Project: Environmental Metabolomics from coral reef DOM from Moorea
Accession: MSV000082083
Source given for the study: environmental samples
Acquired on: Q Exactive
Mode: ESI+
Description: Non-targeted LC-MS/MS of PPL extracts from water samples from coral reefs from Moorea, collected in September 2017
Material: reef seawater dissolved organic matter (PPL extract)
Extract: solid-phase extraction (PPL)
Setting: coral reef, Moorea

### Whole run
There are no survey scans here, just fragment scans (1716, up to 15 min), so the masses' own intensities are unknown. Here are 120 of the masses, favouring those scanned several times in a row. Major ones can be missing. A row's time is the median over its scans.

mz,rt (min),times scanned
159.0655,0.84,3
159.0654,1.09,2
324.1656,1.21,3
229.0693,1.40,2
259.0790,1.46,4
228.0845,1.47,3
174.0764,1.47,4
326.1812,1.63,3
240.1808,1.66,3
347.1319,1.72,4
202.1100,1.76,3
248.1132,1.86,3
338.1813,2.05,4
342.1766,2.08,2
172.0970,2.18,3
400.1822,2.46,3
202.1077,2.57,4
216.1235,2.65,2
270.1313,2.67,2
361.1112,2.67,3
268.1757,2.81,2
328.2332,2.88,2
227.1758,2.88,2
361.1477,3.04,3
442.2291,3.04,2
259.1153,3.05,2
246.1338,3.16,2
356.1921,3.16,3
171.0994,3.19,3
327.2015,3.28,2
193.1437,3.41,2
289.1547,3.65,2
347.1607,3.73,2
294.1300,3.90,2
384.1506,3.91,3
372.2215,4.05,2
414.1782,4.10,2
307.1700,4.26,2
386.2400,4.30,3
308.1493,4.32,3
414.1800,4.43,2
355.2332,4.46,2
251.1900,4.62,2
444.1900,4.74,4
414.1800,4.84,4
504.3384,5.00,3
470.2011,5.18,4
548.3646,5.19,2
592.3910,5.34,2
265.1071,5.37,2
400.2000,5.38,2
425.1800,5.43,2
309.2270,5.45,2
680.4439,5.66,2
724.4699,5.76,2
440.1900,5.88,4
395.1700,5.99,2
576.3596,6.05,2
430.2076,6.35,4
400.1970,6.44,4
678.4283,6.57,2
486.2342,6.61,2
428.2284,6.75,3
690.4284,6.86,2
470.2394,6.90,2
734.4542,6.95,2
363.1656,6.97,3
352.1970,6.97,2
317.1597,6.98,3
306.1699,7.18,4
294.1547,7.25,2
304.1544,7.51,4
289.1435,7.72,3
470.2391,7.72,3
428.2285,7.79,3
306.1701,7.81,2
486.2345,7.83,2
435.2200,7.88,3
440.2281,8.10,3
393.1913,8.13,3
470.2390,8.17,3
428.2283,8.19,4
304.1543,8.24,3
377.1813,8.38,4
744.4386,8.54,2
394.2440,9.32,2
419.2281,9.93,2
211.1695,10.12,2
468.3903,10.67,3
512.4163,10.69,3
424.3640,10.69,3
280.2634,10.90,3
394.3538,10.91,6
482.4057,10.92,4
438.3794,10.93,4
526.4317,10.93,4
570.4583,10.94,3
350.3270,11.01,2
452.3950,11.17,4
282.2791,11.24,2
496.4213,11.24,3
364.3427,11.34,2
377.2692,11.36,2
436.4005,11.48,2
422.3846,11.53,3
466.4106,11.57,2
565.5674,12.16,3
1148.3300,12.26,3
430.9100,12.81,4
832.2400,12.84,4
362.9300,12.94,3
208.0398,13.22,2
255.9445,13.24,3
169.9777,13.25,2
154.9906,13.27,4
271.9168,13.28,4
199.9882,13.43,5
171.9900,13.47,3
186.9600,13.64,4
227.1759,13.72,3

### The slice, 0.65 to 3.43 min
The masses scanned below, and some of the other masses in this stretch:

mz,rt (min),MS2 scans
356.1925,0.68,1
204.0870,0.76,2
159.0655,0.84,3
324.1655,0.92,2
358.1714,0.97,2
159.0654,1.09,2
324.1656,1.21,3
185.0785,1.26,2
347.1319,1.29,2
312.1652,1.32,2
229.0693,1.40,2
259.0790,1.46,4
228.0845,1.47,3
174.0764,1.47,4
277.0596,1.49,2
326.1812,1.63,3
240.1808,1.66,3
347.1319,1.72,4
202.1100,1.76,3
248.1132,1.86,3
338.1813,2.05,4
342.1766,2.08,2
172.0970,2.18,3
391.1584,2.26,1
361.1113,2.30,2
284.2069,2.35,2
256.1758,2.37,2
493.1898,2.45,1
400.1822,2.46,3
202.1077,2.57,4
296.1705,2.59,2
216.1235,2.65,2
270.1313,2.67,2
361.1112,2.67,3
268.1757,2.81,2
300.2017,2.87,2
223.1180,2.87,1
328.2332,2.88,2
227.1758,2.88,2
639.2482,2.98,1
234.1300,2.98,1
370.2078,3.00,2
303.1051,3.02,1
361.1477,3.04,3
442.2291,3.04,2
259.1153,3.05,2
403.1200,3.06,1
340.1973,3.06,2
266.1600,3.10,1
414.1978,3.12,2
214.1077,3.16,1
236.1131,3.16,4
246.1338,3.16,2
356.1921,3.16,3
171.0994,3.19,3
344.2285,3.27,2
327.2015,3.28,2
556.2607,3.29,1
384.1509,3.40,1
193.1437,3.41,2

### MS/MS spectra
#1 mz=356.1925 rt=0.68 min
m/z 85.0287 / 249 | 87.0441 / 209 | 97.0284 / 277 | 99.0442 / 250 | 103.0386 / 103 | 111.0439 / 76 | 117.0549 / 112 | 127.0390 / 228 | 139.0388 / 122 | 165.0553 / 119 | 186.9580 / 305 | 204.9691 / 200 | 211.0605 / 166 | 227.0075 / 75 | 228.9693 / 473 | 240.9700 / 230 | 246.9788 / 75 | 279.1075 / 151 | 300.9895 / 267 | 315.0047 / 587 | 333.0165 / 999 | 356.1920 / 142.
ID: Ion formula probably C14H30NO9+. This ion alone may not settle the call. Much of the strong signal is not assigned to this ion.

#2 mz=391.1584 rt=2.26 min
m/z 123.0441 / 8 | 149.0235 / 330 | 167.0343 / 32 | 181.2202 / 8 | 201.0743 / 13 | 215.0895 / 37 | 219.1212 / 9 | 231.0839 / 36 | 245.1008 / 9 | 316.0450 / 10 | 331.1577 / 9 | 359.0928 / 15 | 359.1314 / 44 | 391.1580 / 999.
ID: Neutral losses: CH4O to 359.1314. Tentative formulas, best first: C15H28NaO10+ 0.19; C21H27O5S+ 0.12. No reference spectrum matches.

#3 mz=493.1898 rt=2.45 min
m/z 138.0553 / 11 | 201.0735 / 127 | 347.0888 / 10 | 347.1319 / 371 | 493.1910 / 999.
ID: C19H34NaO13+; most likely C19H34O13 as [M+Na]+. No structure assigned.
Peak formulas, by exact mass:
  201.0735 = C7H14NaO5+
  347.1319 = C13H24NaO9+
  493.1910 = precursor
Ranked candidates for C19H34O13 [M+Na]+:
  COC1OC(C)C(O)C(O)C1OC1OC(C)C(O)C(O)C1OC1OC(C)C(O)C(O)C1O 0.05
  COC1OC(C)C(OC2OC(C)C(O)C(OC3OC(C)C(O)C(O)C3O)C2O)C(O)C1O 0.05
  COC1OC(C)C(O)C(OC2OC(C)C(O)C(O)C2O)C1OC1OC(C)C(O)C(O)C1O 0.05
  not listed 0.85

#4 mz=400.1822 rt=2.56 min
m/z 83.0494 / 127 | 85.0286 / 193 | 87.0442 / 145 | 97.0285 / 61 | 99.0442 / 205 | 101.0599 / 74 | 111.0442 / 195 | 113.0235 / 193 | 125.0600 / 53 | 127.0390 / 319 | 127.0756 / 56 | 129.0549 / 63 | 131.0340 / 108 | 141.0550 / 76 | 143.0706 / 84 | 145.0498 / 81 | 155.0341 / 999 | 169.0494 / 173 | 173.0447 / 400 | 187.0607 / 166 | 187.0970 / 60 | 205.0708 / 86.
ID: C15H30NO11+; most likely C15H26O11 as [M+NH4]+. No structure assigned.
Peak formulas, by exact mass:
  83.0494 = C5H7O+
  85.0286 = C4H5O2+
  87.0442 = C4H7O2+
  97.0285 = C5H5O2+
  99.0442 = C5H7O2+
  101.0599 = C5H9O2+
  111.0442 = C6H7O2+
  113.0235 = C5H5O3+
  125.0600 = C7H9O2+
  127.0390 = C6H7O3+
  127.0756 = C7H11O2+
  129.0549 = C6H9O3+
  131.0340 = C5H7O4+
  141.0550 = C7H9O3+
  143.0706 = C7H11O3+
  145.0498 = C6H9O4+
  155.0341 = C7H7O4+
  169.0494 = C8H9O4+
  173.0447 = C7H9O5+
  187.0607 = C8H11O5+
  187.0970 = C9H15O4+
  205.0708 = C8H13O6+

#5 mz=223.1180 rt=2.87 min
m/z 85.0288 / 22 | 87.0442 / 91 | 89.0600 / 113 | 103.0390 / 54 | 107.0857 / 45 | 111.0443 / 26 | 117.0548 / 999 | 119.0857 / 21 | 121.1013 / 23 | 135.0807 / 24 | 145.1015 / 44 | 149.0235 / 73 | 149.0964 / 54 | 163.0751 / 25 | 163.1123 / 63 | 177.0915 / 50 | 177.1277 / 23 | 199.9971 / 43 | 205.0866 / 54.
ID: C9H19O6+; most likely C9H18O6 as [M+H]+. No structure assigned.
Peak formulas, by exact mass:
  87.0442 = C4H7O2+
  89.0600 = C4H9O2+
  103.0390 = C4H7O3+
  107.0857 = C8H11+
  117.0548 = C5H9O3+

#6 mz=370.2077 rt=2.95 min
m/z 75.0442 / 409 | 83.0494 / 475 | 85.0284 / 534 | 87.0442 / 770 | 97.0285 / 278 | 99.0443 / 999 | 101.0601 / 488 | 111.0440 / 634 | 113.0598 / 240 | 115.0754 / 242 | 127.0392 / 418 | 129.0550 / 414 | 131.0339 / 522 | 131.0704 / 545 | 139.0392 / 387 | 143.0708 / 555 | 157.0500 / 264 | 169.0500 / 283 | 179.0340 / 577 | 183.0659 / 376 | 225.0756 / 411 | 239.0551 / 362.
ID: Ion formula probably C15H32NO9+. This ion alone may not settle the call.
Peak formulas, by exact mass:
  75.0442 = C3H7O2+
  83.0494 = C5H7O+
  85.0284 = C4H5O2+
  87.0442 = C4H7O2+
  97.0285 = C5H5O2+
  99.0443 = C5H7O2+
  101.0601 = C5H9O2+
  111.0440 = C6H7O2+
  113.0598 = C6H9O2+
  115.0754 = C6H11O2+
  127.0392 = C6H7O3+
  129.0550 = C6H9O3+
  131.0339 = C5H7O4+
  131.0704 = C6H11O3+
  139.0392 = C7H7O3+
  143.0708 = C7H11O3+
  157.0500 = C7H9O4+
  169.0500 = C8H9O4+
  179.0340 = C9H7O4+
  183.0659 = C9H11O4+

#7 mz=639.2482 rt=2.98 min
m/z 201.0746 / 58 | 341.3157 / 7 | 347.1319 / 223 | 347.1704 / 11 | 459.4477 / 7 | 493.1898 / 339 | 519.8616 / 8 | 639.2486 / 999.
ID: C25H44NaO17+; most likely C25H44O17 as [M+Na]+. No structure assigned. Class: Organooxygen compounds.
Peak formulas, by exact mass:
  347.1319 = C13H24NaO9+
  493.1898 = C19H34NaO13+
  639.2486 = precursor
Ranked candidates for C25H44O17 [M+Na]+:
  COC1OC(C)C(OC2OC(C)C(O)C(O)C2OC2OC(C)C(O)C(O)C2O)C(O)C1OC1OC(C)C(O)C(O)C1O 0.16
  COC1OC(C)C(O)C(O)C1OC1OC(C)C(O)C(O)C1OC1OC(C)C(O)C(O)C1OC1OC(C)C(O)C(O)C1O 0.15
  COC1OC(C)C(O)C(O)C1OC1OC(C)C(O)C(O)C1OC1OC(C)C(O)C(OC2OC(C)C(O)C(O)C2O)C1O 0.14
  not listed 0.55

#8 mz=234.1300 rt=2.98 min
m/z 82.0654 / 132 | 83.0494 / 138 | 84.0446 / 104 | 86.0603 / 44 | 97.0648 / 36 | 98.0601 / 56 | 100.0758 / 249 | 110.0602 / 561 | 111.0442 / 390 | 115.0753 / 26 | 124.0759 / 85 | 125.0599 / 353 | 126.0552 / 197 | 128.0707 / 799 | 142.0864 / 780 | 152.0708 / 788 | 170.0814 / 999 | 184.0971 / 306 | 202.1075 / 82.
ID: By mass alone: 82.0654 C5H8N+. No confident formula. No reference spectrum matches.

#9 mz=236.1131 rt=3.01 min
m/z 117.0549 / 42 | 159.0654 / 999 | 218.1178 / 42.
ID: [M+NH4]+ of C9H14O6, probably triacetin, CC(=O)OCC(COC(C)=O)OC(C)=O.
Peak formulas, by exact mass:
  117.0549 = C5H9O3+
  159.0654 = C7H11O4+ (C2H7NO2 lost)
Ranked candidates for C9H14O6 [M+NH4]+:
  triacetin, CC(=O)OCC(COC(C)=O)OC(C)=O 0.81
  1,1-diacetyloxypropan-2-yl acetate, CC(=O)OC(C)C(OC(C)=O)OC(C)=O 0.04
  not listed 0.15

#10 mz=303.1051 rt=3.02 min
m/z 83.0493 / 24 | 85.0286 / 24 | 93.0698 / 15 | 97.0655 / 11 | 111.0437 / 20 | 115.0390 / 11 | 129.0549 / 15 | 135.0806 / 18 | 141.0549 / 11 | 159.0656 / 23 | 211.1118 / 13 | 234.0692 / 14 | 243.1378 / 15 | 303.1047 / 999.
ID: C11H20NaO8+; most likely C11H20O8 as [M+Na]+. No structure assigned. A better scan would help confirm this.
Peak formulas, by exact mass:
  83.0493 = C5H7O+
  85.0286 = C4H5O2+
  93.0698 = C7H9+
  97.0655 = C6H9O+
  111.0437 = C6H7O2+
  115.0390 = C5H7O3+
  129.0549 = C6H9O3+
  135.0806 = C9H11O+
  141.0549 = C7H9O3+
  159.0656 = C7H11O4+
  303.1047 = precursor

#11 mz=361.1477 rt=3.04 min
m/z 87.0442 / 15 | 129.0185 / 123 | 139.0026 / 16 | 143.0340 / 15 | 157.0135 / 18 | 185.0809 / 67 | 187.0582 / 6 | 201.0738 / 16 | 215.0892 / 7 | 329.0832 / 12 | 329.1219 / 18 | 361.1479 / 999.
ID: C14H26NaO9+; most likely C14H26O9 as [M+Na]+. No structure assigned. This ion alone may not settle the call.
Peak formulas, by exact mass:
  87.0442 = C4H7O2+
  129.0185 = C5H5O4+
  143.0340 = C6H7O4+
  157.0135 = C6H5O5+
  185.0809 = C9H13O4+
  187.0582 = C6H12NaO5+
  201.0738 = C7H14NaO5+
  215.0892 = C8H16NaO5+
  329.1219 = C13H22NaO8+ (CH4O lost)
  361.1479 = precursor

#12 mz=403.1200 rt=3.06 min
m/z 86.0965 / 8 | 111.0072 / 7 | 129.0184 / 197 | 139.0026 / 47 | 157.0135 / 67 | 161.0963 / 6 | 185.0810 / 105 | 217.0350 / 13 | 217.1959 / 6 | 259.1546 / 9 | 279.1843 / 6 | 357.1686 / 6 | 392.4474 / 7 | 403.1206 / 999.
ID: By mass alone: 157.0135 C6H5O5+, 129.0184 C5H5O4+. Tentative formulas, best first: C15H24NaO11+ 0.13. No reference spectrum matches.

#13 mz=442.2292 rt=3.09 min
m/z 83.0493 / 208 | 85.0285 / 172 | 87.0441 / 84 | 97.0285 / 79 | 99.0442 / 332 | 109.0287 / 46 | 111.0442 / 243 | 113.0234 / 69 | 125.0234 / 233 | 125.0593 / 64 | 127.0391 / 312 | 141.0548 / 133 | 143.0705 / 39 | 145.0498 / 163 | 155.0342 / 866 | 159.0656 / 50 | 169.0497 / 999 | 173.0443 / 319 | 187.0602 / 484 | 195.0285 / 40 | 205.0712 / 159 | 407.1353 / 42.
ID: C18H36NO11+; most likely C18H32O11 as [M+NH4]+. No structure assigned.
Peak formulas, by exact mass:
  83.0493 = C5H7O+
  85.0285 = C4H5O2+
  87.0441 = C4H7O2+
  97.0285 = C5H5O2+
  99.0442 = C5H7O2+
  109.0287 = C6H5O2+
  111.0442 = C6H7O2+
  113.0234 = C5H5O3+
  125.0234 = C6H5O3+
  125.0593 = C7H9O2+
  127.0391 = C6H7O3+
  141.0548 = C7H9O3+
  145.0498 = C6H9O4+
  155.0342 = C7H7O4+
  159.0656 = C7H11O4+
  169.0497 = C8H9O4+
  173.0443 = C7H9O5+
  187.0602 = C8H11O5+
  195.0285 = C9H7O5+
  205.0712 = C8H13O6+

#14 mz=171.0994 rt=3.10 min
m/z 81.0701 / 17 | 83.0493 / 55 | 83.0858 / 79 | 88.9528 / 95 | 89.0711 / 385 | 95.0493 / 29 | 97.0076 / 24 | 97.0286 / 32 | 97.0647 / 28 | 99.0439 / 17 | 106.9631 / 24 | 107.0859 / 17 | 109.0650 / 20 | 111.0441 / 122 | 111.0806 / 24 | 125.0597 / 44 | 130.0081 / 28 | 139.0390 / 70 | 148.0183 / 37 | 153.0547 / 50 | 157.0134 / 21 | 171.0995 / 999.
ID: The ion is C7H16NaO3+. This ion alone may not settle the call.

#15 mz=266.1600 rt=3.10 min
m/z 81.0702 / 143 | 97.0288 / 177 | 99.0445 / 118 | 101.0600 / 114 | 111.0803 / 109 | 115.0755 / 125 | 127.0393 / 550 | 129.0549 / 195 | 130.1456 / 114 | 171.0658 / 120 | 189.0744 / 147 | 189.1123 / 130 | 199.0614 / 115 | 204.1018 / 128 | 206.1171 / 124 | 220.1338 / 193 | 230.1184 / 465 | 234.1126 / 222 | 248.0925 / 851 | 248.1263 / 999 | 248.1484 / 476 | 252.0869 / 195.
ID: Ion formula probably C11H24NO6+. This ion alone may not settle the call.

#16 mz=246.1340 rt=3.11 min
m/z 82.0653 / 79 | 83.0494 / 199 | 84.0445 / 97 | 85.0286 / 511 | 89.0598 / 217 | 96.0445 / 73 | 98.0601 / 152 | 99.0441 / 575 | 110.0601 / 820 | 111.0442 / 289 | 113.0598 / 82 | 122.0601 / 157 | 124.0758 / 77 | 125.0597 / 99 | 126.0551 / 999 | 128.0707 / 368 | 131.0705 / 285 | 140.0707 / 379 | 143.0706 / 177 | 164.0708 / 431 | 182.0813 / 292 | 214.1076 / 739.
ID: C11H20NO5+; most likely C11H19NO5 as [M+H]+. No structure assigned.
Peak formulas, by exact mass:
  82.0653 = C5H8N+
  83.0494 = C5H7O+
  84.0445 = C4H6NO+
  85.0286 = C4H5O2+
  89.0598 = C4H9O2+
  96.0445 = C5H6NO+
  98.0601 = C5H8NO+
  99.0441 = C5H7O2+
  110.0601 = C6H8NO+
  111.0442 = C6H7O2+
  113.0598 = C6H9O2+
  122.0601 = C7H8NO+
  124.0758 = C7H10NO+
  125.0597 = C7H9O2+
  126.0551 = C6H8NO2+
  128.0707 = C6H10NO2+
  131.0705 = C6H11O3+
  140.0707 = C7H10NO2+
  143.0706 = C7H11O3+
  164.0708 = C9H10NO2+
  182.0813 = C9H12NO3+
  214.1076 = C10H16NO4+ (CH4O lost)

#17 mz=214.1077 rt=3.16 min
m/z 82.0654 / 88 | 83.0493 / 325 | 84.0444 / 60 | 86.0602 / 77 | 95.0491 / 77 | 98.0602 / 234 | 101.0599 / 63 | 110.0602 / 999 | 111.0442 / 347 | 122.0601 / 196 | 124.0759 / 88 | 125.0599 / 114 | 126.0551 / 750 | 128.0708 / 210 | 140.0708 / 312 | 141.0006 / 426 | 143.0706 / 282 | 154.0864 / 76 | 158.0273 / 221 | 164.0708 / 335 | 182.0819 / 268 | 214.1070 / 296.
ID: The ion is C10H16NO4+.
Peak formulas, by exact mass:
  82.0654 = C5H8N+
  83.0493 = C5H7O+
  84.0444 = C4H6NO+
  86.0602 = C4H8NO+
  95.0491 = C6H7O+
  98.0602 = C5H8NO+
  101.0599 = C5H9O2+
  110.0602 = C6H8NO+
  111.0442 = C6H7O2+
  122.0601 = C7H8NO+ (C3H8O3 lost)
  124.0759 = C7H10NO+ (C3H6O3 lost)
  125.0599 = C7H9O2+ (C3H7NO2 lost)
  126.0551 = C6H8NO2+ (C4H8O2 lost)
  128.0708 = C6H10NO2+ (C4H6O2 lost)
  140.0708 = C7H10NO2+ (C3H6O2 lost)
  143.0706 = C7H11O3+ (C3H5NO lost)
  154.0864 = C8H12NO2+ (C2H4O2 lost)
  164.0708 = C9H10NO2+
  182.0819 = C9H12NO3+ (CH4O lost)
  214.1070 = precursor

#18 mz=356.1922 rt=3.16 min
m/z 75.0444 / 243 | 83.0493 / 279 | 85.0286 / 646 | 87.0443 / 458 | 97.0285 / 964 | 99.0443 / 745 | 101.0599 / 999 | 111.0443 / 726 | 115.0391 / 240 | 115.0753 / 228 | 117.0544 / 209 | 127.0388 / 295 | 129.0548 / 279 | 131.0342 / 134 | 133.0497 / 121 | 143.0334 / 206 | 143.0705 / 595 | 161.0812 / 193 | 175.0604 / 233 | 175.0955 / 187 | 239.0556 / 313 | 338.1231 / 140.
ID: C14H30NO9+; most likely C14H26O9 as [M+NH4]+. No structure assigned. Class: Organooxygen compounds.
Peak formulas, by exact mass:
  75.0444 = C3H7O2+
  83.0493 = C5H7O+
  85.0286 = C4H5O2+
  87.0443 = C4H7O2+
  97.0285 = C5H5O2+
  99.0443 = C5H7O2+
  101.0599 = C5H9O2+
  111.0443 = C6H7O2+
  115.0391 = C5H7O3+
  115.0753 = C6H11O2+
  117.0544 = C5H9O3+
  127.0388 = C6H7O3+
  129.0548 = C6H9O3+
  131.0342 = C5H7O4+
  133.0497 = C5H9O4+
  143.0334 = C6H7O4+
  143.0705 = C7H11O3+
  161.0812 = C7H13O4+
  175.0604 = C7H11O5+

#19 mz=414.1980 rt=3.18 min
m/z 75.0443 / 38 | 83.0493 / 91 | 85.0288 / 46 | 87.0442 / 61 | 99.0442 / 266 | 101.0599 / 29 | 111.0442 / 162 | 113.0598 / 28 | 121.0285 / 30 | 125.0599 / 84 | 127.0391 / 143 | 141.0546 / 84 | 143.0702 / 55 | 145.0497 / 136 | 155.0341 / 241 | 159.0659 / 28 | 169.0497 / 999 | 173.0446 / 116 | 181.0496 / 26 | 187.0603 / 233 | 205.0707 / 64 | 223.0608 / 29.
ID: C16H32NO11+; most likely C16H28O11 as [M+NH4]+. No structure assigned.
Peak formulas, by exact mass:
  83.0493 = C5H7O+
  85.0288 = C4H5O2+
  87.0442 = C4H7O2+
  99.0442 = C5H7O2+
  111.0442 = C6H7O2+
  125.0599 = C7H9O2+
  127.0391 = C6H7O3+
  141.0546 = C7H9O3+
  143.0702 = C7H11O3+
  145.0497 = C6H9O4+
  155.0341 = C7H7O4+
  169.0497 = C8H9O4+
  173.0446 = C7H9O5+
  187.0603 = C8H11O5+
  205.0707 = C8H13O6+

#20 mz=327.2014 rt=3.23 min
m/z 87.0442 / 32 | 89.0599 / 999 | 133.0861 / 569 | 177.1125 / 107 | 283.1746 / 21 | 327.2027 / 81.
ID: The ion is C14H31O8+.
Peak formulas, by exact mass:
  89.0599 = C4H9O2+
  133.0861 = C6H13O3+
  177.1125 = C8H17O4+
  327.2027 = precursor

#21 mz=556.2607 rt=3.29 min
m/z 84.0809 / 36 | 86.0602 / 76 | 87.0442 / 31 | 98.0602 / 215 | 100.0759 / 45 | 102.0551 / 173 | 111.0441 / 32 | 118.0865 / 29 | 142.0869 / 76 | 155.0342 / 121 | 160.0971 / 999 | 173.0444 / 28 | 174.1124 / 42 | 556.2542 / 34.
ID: The ion is best explained as C23H42NO14+.
Peak formulas, by exact mass:
  155.0342 = C7H7O4+
  160.0971 = C7H14NO3+
  174.1124 = C8H16NO3+
  556.2542 = precursor

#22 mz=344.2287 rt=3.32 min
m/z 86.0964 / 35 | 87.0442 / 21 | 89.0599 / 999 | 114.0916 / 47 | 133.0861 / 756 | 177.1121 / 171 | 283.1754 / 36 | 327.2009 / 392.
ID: [M+NH4]+ of C14H30O8: heptaethylene glycol, OCCOCCOCCOCCOCCOCCOCCO.
Peak formulas, by exact mass:
  89.0599 = C4H9O2+ (piece *CCOCCO)
  133.0861 = C6H13O3+ (piece *CCOCCOCCO)
  177.1121 = C8H17O4+ (piece *CCOCCOCCOCCO)
  327.2009 = C14H31O8+ (NH3 lost)
Ranked candidates for C14H30O8 [M+NH4]+:
  heptaethylene glycol, OCCOCCOCCOCCOCCOCCOCCO 0.96
  not listed 0.04

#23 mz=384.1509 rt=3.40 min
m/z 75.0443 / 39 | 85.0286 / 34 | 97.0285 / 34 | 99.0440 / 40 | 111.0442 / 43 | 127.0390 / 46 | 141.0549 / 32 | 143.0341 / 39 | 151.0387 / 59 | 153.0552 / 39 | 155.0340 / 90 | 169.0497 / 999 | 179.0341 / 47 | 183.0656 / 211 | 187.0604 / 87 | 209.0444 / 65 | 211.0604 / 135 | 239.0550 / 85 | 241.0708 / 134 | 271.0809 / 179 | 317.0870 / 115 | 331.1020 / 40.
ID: C14H26NO11+; most likely C14H22O11 as [M+NH4]+. No structure assigned.
Peak formulas, by exact mass:
  99.0440 = C5H7O2+
  111.0442 = C6H7O2+
  127.0390 = C6H7O3+
  151.0387 = C8H7O3+
  155.0340 = C7H7O4+
  169.0497 = C8H9O4+
  179.0341 = C9H7O4+
  183.0656 = C9H11O4+
  187.0604 = C8H11O5+
  209.0444 = C10H9O5+
  211.0604 = C10H11O5+
  239.0550 = C11H11O6+
  241.0708 = C11H13O6+
  271.0809 = C12H15O7+
  317.0870 = C13H17O9+
  331.1020 = C14H19O9+ (2 H2O + NH3 lost)

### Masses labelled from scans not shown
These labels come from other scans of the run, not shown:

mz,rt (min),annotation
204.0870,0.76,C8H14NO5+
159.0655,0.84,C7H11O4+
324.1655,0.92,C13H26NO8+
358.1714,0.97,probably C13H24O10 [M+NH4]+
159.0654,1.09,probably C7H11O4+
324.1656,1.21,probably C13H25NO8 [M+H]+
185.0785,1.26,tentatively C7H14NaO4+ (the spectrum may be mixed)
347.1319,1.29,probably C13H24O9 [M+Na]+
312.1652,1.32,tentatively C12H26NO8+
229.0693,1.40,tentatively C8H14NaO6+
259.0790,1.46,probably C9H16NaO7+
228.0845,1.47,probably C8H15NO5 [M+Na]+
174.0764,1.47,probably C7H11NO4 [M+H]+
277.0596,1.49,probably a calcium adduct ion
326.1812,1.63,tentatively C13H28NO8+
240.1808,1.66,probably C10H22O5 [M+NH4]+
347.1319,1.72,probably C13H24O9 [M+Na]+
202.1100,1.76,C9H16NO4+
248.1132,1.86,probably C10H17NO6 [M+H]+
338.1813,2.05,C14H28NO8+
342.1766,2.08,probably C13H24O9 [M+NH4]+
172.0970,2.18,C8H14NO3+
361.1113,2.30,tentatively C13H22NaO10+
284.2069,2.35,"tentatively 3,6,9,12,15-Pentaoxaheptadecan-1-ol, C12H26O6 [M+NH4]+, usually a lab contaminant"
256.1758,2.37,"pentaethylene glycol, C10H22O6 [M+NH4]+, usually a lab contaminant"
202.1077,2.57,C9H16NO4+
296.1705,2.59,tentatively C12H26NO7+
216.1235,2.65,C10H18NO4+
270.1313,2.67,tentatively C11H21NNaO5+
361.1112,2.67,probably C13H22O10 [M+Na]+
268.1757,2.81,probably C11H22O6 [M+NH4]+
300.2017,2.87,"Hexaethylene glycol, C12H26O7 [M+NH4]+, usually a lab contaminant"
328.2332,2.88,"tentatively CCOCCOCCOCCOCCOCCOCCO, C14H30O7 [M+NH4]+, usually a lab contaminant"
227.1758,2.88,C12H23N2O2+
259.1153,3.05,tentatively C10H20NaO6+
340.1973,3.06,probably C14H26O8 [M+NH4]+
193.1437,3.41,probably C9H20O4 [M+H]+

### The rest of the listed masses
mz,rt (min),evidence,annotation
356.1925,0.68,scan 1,tentatively C14H30NO9+ (the spectrum may be mixed)
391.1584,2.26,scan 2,unknown
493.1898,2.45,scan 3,probably C19H34O13 [M+Na]+
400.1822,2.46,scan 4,probably C15H26O11 [M+NH4]+
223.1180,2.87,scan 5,probably C9H18O6 [M+H]+
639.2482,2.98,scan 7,probably C25H44O17 [M+Na]+
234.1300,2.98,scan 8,unknown
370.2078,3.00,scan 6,tentatively C15H32NO9+
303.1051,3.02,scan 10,probably C11H20O8 [M+Na]+
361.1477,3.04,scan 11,probably C14H26O9 [M+Na]+
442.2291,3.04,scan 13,probably C18H32O11 [M+NH4]+
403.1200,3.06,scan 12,unknown
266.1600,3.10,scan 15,tentatively C11H24NO6+
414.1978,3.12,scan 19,probably C16H28O11 [M+NH4]+
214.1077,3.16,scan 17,C10H16NO4+
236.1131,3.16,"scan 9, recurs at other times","likely triacetin, C9H14O6 [M+NH4]+ (perhaps background, or a peak's tail)"
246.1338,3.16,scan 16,probably C11H19NO5 [M+H]+
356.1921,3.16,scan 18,probably C14H26O9 [M+NH4]+
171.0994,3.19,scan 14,probably C7H16NaO3+
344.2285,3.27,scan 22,"heptaethylene glycol, C14H30O8 [M+NH4]+, usually a lab contaminant"
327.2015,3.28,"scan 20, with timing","probably [M+H]+ of the molecule that gives 344.2285 (heptaethylene glycol), usually a lab contaminant"
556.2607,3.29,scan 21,C23H42NO14+
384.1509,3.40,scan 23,probably C14H22O11 [M+NH4]+

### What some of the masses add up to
- At 3.27 min, 2 masses probably come from one molecule, heptaethylene glycol (C14H30O8), usually a lab contaminant: 344.2285 [M+NH4]+ and 327.2015 [M+H]+.